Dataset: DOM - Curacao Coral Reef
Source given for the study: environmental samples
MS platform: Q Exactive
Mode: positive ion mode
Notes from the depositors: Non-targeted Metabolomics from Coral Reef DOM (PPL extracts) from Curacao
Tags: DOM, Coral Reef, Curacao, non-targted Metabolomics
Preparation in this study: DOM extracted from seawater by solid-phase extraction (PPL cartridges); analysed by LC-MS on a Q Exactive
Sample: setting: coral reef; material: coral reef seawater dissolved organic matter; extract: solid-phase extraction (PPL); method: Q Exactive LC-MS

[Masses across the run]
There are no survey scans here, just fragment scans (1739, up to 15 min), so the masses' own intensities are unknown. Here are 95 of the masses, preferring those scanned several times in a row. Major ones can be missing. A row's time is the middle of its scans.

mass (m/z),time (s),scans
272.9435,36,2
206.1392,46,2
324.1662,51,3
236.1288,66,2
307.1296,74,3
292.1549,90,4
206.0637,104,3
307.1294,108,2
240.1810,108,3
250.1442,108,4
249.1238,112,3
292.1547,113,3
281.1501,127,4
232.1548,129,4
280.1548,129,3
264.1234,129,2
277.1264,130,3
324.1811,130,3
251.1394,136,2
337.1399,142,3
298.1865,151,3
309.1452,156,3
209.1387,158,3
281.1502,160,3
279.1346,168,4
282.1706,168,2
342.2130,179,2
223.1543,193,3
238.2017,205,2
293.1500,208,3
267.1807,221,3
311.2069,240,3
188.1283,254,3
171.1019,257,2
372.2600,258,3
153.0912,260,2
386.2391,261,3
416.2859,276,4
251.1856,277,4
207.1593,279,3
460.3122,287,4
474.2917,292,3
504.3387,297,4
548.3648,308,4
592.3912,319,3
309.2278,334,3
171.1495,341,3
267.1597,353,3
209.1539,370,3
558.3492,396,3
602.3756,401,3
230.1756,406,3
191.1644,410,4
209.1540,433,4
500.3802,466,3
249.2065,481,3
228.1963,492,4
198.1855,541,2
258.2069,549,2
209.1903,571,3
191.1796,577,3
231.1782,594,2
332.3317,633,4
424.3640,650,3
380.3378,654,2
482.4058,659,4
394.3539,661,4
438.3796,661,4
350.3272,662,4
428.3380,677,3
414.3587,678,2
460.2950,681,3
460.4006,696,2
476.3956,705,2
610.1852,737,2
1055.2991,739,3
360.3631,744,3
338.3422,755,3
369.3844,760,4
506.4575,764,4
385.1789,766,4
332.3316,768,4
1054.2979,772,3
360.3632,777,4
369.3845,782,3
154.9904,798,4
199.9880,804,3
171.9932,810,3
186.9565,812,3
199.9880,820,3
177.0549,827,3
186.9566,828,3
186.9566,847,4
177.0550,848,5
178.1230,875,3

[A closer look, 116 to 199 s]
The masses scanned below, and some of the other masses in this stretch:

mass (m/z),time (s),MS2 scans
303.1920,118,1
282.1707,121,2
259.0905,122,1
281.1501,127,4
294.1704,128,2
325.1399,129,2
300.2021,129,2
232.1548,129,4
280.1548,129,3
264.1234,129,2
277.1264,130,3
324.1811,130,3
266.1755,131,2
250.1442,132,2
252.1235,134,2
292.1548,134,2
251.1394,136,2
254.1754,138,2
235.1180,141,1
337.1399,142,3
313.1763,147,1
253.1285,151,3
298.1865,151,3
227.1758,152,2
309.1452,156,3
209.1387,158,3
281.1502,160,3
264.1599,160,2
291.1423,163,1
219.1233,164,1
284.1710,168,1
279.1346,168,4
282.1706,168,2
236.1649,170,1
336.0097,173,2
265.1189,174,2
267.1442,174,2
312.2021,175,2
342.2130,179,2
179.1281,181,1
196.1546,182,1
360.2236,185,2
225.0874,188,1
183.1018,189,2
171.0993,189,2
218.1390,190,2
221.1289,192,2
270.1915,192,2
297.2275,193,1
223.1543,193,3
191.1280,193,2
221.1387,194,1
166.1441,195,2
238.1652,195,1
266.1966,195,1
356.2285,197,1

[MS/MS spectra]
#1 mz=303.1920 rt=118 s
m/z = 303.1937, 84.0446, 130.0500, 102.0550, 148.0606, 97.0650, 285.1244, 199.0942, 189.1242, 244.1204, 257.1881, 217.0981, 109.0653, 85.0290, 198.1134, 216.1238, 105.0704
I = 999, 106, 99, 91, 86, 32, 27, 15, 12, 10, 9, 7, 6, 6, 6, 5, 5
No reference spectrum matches. No formula scored well. Small ions: 148.0606 C5H10NO4+, 130.0500 C5H8NO3+, 109.0653 C7H9O+, 102.0550 C4H8NO2+, 97.0650 C6H9O+, 85.0290 C4H5O2+, 84.0446 C4H6NO+. Possible markers: 84.0446 (glutamate or glutamine fragment).

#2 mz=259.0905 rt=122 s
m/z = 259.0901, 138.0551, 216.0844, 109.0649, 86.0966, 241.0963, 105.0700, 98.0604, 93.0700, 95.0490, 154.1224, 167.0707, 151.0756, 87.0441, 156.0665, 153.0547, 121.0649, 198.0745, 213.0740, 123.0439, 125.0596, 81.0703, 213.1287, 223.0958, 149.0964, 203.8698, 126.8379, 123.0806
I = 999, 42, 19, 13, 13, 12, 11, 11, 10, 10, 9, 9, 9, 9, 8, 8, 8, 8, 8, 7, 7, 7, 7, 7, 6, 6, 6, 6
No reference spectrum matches. No formula scored well. Mass differences fit HNCO to 216.0844. Small ions: 125.0596 C7H9O2+, 123.0439 C7H7O2+, 121.0649 C8H9O+, 105.0700 C8H9+, 98.0604 C5H8NO+, 95.0490 C6H7O+, 93.0700 C7H9+, 87.0441 C4H7O2+, 81.0703 C6H9+.

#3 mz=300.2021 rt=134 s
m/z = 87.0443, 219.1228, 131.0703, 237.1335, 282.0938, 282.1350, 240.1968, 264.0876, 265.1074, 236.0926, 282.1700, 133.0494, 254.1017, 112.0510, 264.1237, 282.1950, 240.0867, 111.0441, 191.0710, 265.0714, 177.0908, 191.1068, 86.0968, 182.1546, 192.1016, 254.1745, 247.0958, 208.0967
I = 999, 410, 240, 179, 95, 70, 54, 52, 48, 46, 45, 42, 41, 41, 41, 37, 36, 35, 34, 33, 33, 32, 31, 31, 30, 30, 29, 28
C12H30NO7+; most likely C12H26O7 as [M+NH4]+. No structure assigned. This scan alone may not settle the call.
Peak assignments: 237.1335 C10H21O6+ | 219.1228 C10H19O5+ | 133.0494 C5H9O4+ | 131.0703 C6H11O3+ | 87.0443 C4H7O2+

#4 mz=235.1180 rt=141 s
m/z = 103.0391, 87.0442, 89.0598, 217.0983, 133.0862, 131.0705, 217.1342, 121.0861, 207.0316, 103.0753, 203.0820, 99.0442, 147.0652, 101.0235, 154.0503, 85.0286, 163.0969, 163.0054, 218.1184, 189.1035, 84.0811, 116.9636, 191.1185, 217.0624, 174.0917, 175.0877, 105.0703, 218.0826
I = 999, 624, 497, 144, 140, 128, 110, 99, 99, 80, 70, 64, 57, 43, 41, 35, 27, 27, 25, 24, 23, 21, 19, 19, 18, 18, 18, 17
C10H19O6+; most likely C10H18O6 as [M+H]+. No structure assigned.
Peak assignments: 147.0652 C6H11O4+ (C4H8O2 lost) | 133.0862 C6H13O3+ | 131.0705 C6H11O3+ | 121.0861 C5H13O3+ | 103.0753 C5H11O2+ | 103.0391 C4H7O3+ | 101.0235 C4H5O3+ | 99.0442 C5H7O2+ | 89.0598 C4H9O2+ | 87.0442 C4H7O2+

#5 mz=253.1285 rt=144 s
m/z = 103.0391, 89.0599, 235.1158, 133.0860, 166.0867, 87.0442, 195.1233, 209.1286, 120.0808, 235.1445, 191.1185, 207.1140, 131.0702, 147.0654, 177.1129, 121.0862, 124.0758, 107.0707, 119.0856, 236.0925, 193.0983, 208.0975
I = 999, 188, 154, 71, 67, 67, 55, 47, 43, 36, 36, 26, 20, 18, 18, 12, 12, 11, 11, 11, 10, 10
Tentatively O=C(CO)OCCOCCOCCOCCO (C10H20O7, [M+H]+).
Candidates for C10H20O7 [M+H]+, with the chance of each: O=C(CO)OCCOCCOCCOCCO, p=52% | none of these, p=48%
Peak assignments: 195.1233 C8H19O5+ (C2H2O2 lost) | 133.0860 C6H13O3+ | 103.0391 C4H7O3+ | 89.0599 C4H9O2+ | 87.0442 C4H7O2+

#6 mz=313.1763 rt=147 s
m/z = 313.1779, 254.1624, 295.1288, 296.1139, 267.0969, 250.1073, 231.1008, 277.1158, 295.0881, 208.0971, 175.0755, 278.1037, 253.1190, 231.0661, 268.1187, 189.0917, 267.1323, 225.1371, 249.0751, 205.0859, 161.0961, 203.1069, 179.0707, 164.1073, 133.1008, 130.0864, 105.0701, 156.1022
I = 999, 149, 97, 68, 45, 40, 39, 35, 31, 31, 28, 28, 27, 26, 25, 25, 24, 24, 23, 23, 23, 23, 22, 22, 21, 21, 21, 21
Ion formula probably C15H25N2O5+.
Peak assignments: 313.1779 C15H25N2O5+ precursor | 268.1187 C13H18NO5+ (C2H7N lost) | 254.1624 C13H22N2O3+• | 253.1190 C12H17N2O4+ (C3H8O lost) | 250.1073 C13H16NO4+ | 231.1008 C14H15O3+ | 225.1371 C12H19NO3+• | 208.0971 C11H14NO3+ | 205.0859 C12H13O3+ | 203.1069 C13H15O2+ | 189.0917 C12H13O2+ | 179.0707 C10H11O3+ | 164.1073 C10H14NO+ | 161.0961 C11H13O+ | 156.1022 C8H14NO2+ | 133.1008 C10H13+ | 130.0864 C6H12NO2+ | 105.0701 C8H9+

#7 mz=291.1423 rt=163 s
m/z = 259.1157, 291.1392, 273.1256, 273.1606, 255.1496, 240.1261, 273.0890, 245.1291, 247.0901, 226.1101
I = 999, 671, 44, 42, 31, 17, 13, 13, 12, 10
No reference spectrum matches. Tentative formulas, best first: C17H23O2S+, score 0.39. Mass differences fit CH4O to 259.1157.

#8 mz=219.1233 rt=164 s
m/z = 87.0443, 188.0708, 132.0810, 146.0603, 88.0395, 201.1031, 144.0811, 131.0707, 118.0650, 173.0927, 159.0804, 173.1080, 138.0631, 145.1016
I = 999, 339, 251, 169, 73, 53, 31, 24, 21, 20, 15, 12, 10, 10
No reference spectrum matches. No formula scored well. Small ions: 132.0810 C9H10N+, 87.0443 C4H7O2+.

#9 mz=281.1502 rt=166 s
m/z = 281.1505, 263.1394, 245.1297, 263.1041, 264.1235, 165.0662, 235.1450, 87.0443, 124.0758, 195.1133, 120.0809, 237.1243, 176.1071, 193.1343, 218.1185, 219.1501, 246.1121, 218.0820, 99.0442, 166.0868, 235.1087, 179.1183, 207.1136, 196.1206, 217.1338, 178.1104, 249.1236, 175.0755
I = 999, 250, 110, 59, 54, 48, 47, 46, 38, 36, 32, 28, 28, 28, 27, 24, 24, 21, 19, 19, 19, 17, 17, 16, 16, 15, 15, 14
Ion formula probably C14H21N2O4+.
Candidates for C14H20N2O4 [M+H]+, with the chance of each: CC(O)C1C(=O)N2C(C(=O)O)=C(C3CCCCN3)CC12, p=15% | CC(O)C1C(=O)N2C(C(=O)O)=C(C3CCNC3C)CC12, p=13% | CC1CC(C2=C(C(=O)O)N3C(=O)C(C(C)O)C3C2)CN1, p=9% | CC(O)C1C(=O)N2C(C(=O)O)=C(C3CCCNC3)CC12, p=5% | CNC1CCCC2C1=C(C(=O)O)N1C(=O)C(C(C)O)C21, p=3% | none of these, p=55%
Peak assignments: 281.1505 C14H21N2O4+ precursor | 264.1235 C14H18NO4+ (NH3 lost) | 263.1394 C14H19N2O3+ (H2O lost) | 249.1236 C13H17N2O3+ (CH4O lost) | 246.1121 C14H16NO3+ (H2O + NH3 lost) | 237.1243 C12H17N2O3+ (C2H4O lost) | 235.1450 C13H19N2O2+ (CH2O2 lost) | 235.1087 C12H15N2O3+ (C2H6O lost) | 219.1501 C13H19N2O+ (CH2O3 lost) | 218.1185 C13H16NO2+ (CH5NO2 lost) | 218.0820 C12H12NO3+ | 217.1338 C13H17N2O+ (CH2O2 + H2O lost) | 207.1136 C11H15N2O2+ (C3H6O2 lost) | 195.1133 C10H15N2O2+ (C4H6O2 lost) | 193.1343 C11H17N2O+ (C3H4O3 lost) | 179.1183 C10H15N2O+ | 176.1071 C11H14NO+ | 175.0755 C11H11O2+ | 166.0868 C9H12NO2+ | 165.0662 C8H9N2O2+ | 124.0758 C7H10NO+ | 120.0809 C8H10N+ | 99.0442 C5H7O2+ | 87.0443 C4H7O2+

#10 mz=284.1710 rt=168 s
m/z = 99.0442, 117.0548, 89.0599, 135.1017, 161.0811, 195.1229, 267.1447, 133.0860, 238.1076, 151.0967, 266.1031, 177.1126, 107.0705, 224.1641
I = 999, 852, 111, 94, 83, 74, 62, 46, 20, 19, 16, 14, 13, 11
C11H26NO7+; most likely C11H22O7 as [M+NH4]+. No structure assigned.
Candidates for C11H22O7 [M+NH4]+, with the chance of each: O=C(O)CCOCCOCCOCCOCCO (in silico), p=10% | O=C(CCOCCOCCOCCO)OCCO (in silico), p=5% | none of these, p=85%
Peak assignments: 267.1447 C11H23O7+ (NH3 lost) | 195.1229 C8H19O5+ (C3H7NO2 lost) | 135.1017 C6H15O3+ | 133.0860 C6H13O3+ | 117.0548 C5H9O3+ | 99.0442 C5H7O2+ | 89.0599 C4H9O2+

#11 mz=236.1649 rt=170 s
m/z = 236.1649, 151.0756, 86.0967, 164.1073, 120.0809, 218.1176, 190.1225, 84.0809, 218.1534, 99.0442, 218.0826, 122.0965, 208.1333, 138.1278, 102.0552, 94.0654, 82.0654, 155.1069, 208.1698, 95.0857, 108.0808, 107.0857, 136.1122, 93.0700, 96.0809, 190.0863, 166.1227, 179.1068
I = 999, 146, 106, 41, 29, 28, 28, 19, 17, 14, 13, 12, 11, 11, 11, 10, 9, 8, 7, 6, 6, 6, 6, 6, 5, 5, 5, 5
C14H22NO2+; most likely C14H21NO2 as [M+H]+. No structure assigned.
Peak assignments: 236.1649 C14H22NO2+ precursor | 218.1534 C14H20NO+ (H2O lost) | 208.1698 C13H22NO+ (CO lost) | 208.1333 C12H18NO2+ (C2H4 lost) | 190.1225 C12H16NO+ (C2H6O lost) | 164.1073 C10H14NO+ (C4H8O lost) | 155.1069 C9H15O2+ (C5H7N lost) | 151.0756 C9H11O2+ (C5H11N lost) | 138.1278 C9H16N+ (C5H6O2 lost) | 136.1122 C9H14N+ | 122.0965 C8H12N+ | 120.0809 C8H10N+ | 108.0808 C7H10N+ | 107.0857 C8H11+ | 102.0552 C4H8NO2+ | 99.0442 C5H7O2+ | 95.0857 C7H11+ | 94.0654 C6H8N+ | 86.0967 C5H12N+ | 84.0809 C5H10N+ | 82.0654 C5H8N+

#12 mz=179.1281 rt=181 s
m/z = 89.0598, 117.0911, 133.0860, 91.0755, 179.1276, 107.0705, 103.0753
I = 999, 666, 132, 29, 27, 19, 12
Ion formula C8H19O4+; adduct and structure open. Likely class: Organooxygen compounds.
Peak assignments: 179.1276 C8H19O4+ precursor | 133.0860 C6H13O3+ (C2H6O lost) | 117.0911 C6H13O2+ (C2H6O2 lost) | 89.0598 C4H9O2+ (C4H10O2 lost)

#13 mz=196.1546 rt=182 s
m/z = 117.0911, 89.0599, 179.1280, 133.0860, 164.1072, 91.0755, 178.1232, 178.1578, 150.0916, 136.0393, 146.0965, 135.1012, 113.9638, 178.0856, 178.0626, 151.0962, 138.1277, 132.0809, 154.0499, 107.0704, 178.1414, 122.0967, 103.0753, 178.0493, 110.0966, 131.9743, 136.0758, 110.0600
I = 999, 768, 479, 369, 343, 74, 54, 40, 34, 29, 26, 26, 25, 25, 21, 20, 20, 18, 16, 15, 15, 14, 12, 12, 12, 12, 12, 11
Likely 2-[2-(2-Ethoxyethoxy)ethoxy]ethanol, CCOCCOCCOCCO (C8H18O4, [M+NH4]+). Likely class: Organooxygen compounds.
Candidates for C8H18O4 [M+NH4]+, with the chance of each: 2-[2-(2-Ethoxyethoxy)ethoxy]ethanol, CCOCCOCCOCCO, p=72% | none of these, p=28%
Peak assignments: 179.1280 C8H19O4+ (NH3 lost) | 133.0860 C6H13O3+ | 117.0911 C6H13O2+ from *CCOCCOCC | 91.0755 C4H11O2+ | 89.0599 C4H9O2+

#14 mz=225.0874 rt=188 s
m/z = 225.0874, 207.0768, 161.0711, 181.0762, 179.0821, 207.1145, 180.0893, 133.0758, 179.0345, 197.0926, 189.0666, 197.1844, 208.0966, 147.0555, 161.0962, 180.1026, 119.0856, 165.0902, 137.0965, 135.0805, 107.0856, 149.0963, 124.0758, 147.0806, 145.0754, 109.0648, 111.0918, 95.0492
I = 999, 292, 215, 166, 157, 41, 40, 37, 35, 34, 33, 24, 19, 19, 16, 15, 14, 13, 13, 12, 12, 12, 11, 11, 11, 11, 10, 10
C10H13N2O4+; most likely C10H12N2O4 as [M+H]+. No structure assigned.
Peak assignments: 225.0874 C10H13N2O4+ precursor | 207.0768 C10H11N2O3+ (H2O lost) | 197.0926 C9H13N2O3+ (CO lost) | 189.0666 C10H9N2O2+ (2 H2O lost) | 180.0893 C9H12N2O2+• | 179.0821 C9H11N2O2+ (CH2O2 lost) | 179.0345 C9H7O4+ (CH6N2 lost) | 161.0711 C9H9N2O+ (CH2O2 + H2O lost) | 147.0555 C8H7N2O+ (C2H6O3 lost) | 137.0965 C9H13O+ (CN2O3 lost) | 133.0758 C8H9N2+ (C2H4O4 lost) | 119.0856 C9H11+ | 107.0856 C8H11+

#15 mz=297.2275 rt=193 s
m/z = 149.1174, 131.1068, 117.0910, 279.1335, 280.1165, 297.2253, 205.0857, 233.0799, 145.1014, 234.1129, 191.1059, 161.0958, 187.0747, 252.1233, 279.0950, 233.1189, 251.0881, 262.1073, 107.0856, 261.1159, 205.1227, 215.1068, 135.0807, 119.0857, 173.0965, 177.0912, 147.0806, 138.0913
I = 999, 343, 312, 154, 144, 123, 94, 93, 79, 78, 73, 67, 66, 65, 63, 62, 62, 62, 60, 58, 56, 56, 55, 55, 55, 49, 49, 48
Ion formula C14H33O6+; adduct and structure open.
Peak assignments: 297.2253 C14H33O6+ precursor | 149.1174 C7H17O3+ | 145.1014 C11H13+ | 135.0807 C9H11O+ | 131.1068 C7H15O2+ | 119.0857 C9H11+ | 117.0910 C6H13O2+ | 107.0856 C8H11+

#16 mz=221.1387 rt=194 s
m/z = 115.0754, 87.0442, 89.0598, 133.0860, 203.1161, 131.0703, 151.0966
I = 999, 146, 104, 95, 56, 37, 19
C10H21O5+; most likely C10H20O5 as [M+H]+. No structure assigned. Likely class: Organooxygen compounds.
Candidates for C10H20O5 [M+H]+, with the chance of each: 4-[2-[2-(2-hydroxyethoxy)ethoxy]ethoxy]butan-2-one, CC(=O)CCOCCOCCOCCO, p=46% | 2-[2-[2-(2-ethenoxyethoxy)ethoxy]ethoxy]ethanol, C=COCCOCCOCCOCCO, p=9% | none of these, p=45%
Peak assignments: 133.0860 C6H13O3+ (C4H8O2 lost) | 115.0754 C6H11O2+ | 89.0598 C4H9O2+ | 87.0442 C4H7O2+

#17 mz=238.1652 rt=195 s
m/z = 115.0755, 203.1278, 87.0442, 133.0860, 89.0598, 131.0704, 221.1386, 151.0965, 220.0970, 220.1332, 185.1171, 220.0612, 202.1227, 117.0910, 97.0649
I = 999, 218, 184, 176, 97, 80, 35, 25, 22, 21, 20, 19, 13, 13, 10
Appears at about the same time as scan 16, and the two masses fit one molecule, C10H20O5, as [M+H]+ there and [M+NH4]+ here. That would make the ion C10H24NO5+.
Peak assignments: 203.1278 C10H19O4+ (H2O + NH3 lost) | 133.0860 C6H13O3+ | 115.0755 C6H11O2+ | 89.0598 C4H9O2+ | 87.0442 C4H7O2+

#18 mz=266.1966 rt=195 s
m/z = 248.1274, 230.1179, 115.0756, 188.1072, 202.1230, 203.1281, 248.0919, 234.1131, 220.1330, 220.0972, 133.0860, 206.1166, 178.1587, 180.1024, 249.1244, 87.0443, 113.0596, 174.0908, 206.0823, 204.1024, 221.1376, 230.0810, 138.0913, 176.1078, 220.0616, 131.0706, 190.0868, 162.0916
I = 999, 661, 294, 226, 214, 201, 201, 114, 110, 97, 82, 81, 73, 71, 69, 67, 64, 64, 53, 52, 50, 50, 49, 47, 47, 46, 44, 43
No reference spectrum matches. No formula scored well. Small ions: 133.0860 C6H13O3+.

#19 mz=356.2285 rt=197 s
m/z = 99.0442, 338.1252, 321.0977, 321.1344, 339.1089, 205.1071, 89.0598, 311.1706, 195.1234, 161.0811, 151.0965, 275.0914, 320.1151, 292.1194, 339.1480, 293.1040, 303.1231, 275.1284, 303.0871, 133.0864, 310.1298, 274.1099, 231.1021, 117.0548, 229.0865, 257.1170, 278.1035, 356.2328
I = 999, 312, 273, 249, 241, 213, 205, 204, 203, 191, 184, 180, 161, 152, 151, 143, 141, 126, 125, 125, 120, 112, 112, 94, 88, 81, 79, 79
Ion formula probably C15H34NO8+. This spectrum alone may not be enough to confirm it. Some main peaks are unassigned, so the spectrum may be mixed.

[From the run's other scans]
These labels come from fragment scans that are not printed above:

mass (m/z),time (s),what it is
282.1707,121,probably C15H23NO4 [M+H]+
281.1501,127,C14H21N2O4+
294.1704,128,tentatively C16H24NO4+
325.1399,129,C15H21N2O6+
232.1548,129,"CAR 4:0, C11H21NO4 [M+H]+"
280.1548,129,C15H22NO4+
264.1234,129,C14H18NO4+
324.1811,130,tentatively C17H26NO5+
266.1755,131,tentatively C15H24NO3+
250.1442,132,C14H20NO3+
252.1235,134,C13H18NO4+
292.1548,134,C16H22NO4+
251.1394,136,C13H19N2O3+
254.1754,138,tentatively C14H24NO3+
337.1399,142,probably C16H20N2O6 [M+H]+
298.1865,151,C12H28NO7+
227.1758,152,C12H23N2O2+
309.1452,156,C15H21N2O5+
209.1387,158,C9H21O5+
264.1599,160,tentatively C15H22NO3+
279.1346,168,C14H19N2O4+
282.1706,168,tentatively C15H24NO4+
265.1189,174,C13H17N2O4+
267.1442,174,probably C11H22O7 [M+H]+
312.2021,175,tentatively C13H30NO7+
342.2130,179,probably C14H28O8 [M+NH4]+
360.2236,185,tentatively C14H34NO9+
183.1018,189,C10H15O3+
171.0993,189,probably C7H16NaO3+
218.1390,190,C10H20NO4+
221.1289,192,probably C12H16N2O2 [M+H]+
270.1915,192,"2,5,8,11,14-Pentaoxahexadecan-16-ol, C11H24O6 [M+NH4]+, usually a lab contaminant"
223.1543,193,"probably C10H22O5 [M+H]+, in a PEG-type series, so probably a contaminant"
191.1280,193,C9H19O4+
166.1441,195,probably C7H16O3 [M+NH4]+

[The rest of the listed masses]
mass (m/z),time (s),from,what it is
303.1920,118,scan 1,unassigned
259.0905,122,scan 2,unassigned
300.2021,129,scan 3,"probably C12H26O7 [M+NH4]+, in a PEG-type series, so probably a contaminant"
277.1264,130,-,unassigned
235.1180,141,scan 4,probably C10H18O6 [M+H]+
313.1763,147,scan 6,tentatively C15H25N2O5+
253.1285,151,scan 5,"tentatively O=C(CO)OCCOCCOCCOCCO, C10H20O7 [M+H]+, usually a lab contaminant"
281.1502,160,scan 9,tentatively C14H21N2O4+
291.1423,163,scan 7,unassigned
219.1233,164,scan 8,unassigned
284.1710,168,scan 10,"probably C11H22O7 [M+NH4]+, in a PEG-type series, so probably a contaminant"
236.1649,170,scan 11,probably C14H21NO2 [M+H]+
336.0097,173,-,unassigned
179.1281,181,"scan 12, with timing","probably [M+H]+ of the molecule that gives 196.1546 (likely 2-[2-(2-Ethoxyethoxy)ethoxy]ethanol), usually a lab contaminant"
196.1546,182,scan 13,"likely 2-[2-(2-Ethoxyethoxy)ethoxy]ethanol, C8H18O4 [M+NH4]+, usually a lab contaminant"
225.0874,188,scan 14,probably C10H12N2O4 [M+H]+
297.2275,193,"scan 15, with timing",probably [2M+H]+ of the molecule that gives 166.1441 (C7H16O3)
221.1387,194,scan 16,probably C10H20O5 [M+H]+
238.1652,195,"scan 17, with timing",probably [M+NH4]+ of the molecule that gives 221.1387 (C10H20O5)
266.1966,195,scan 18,unassigned
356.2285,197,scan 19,tentatively C15H34NO8+ (the spectrum may be mixed)

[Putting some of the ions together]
- At 182 s, 2 masses probably come from one molecule, likely 2-[2-(2-Ethoxyethoxy)ethoxy]ethanol (C8H18O4), usually a lab contaminant: 196.1546 [M+NH4]+ and 179.1281 [M+H]+.
- At 194 s, 2 masses probably come from one molecule, C10H20O5: 221.1387 [M+H]+ and 238.1652 [M+NH4]+.
- At 195 s, 2 masses probably come from one molecule, C7H16O3: 166.1441 [M+NH4]+ and 297.2275 [2M+H]+.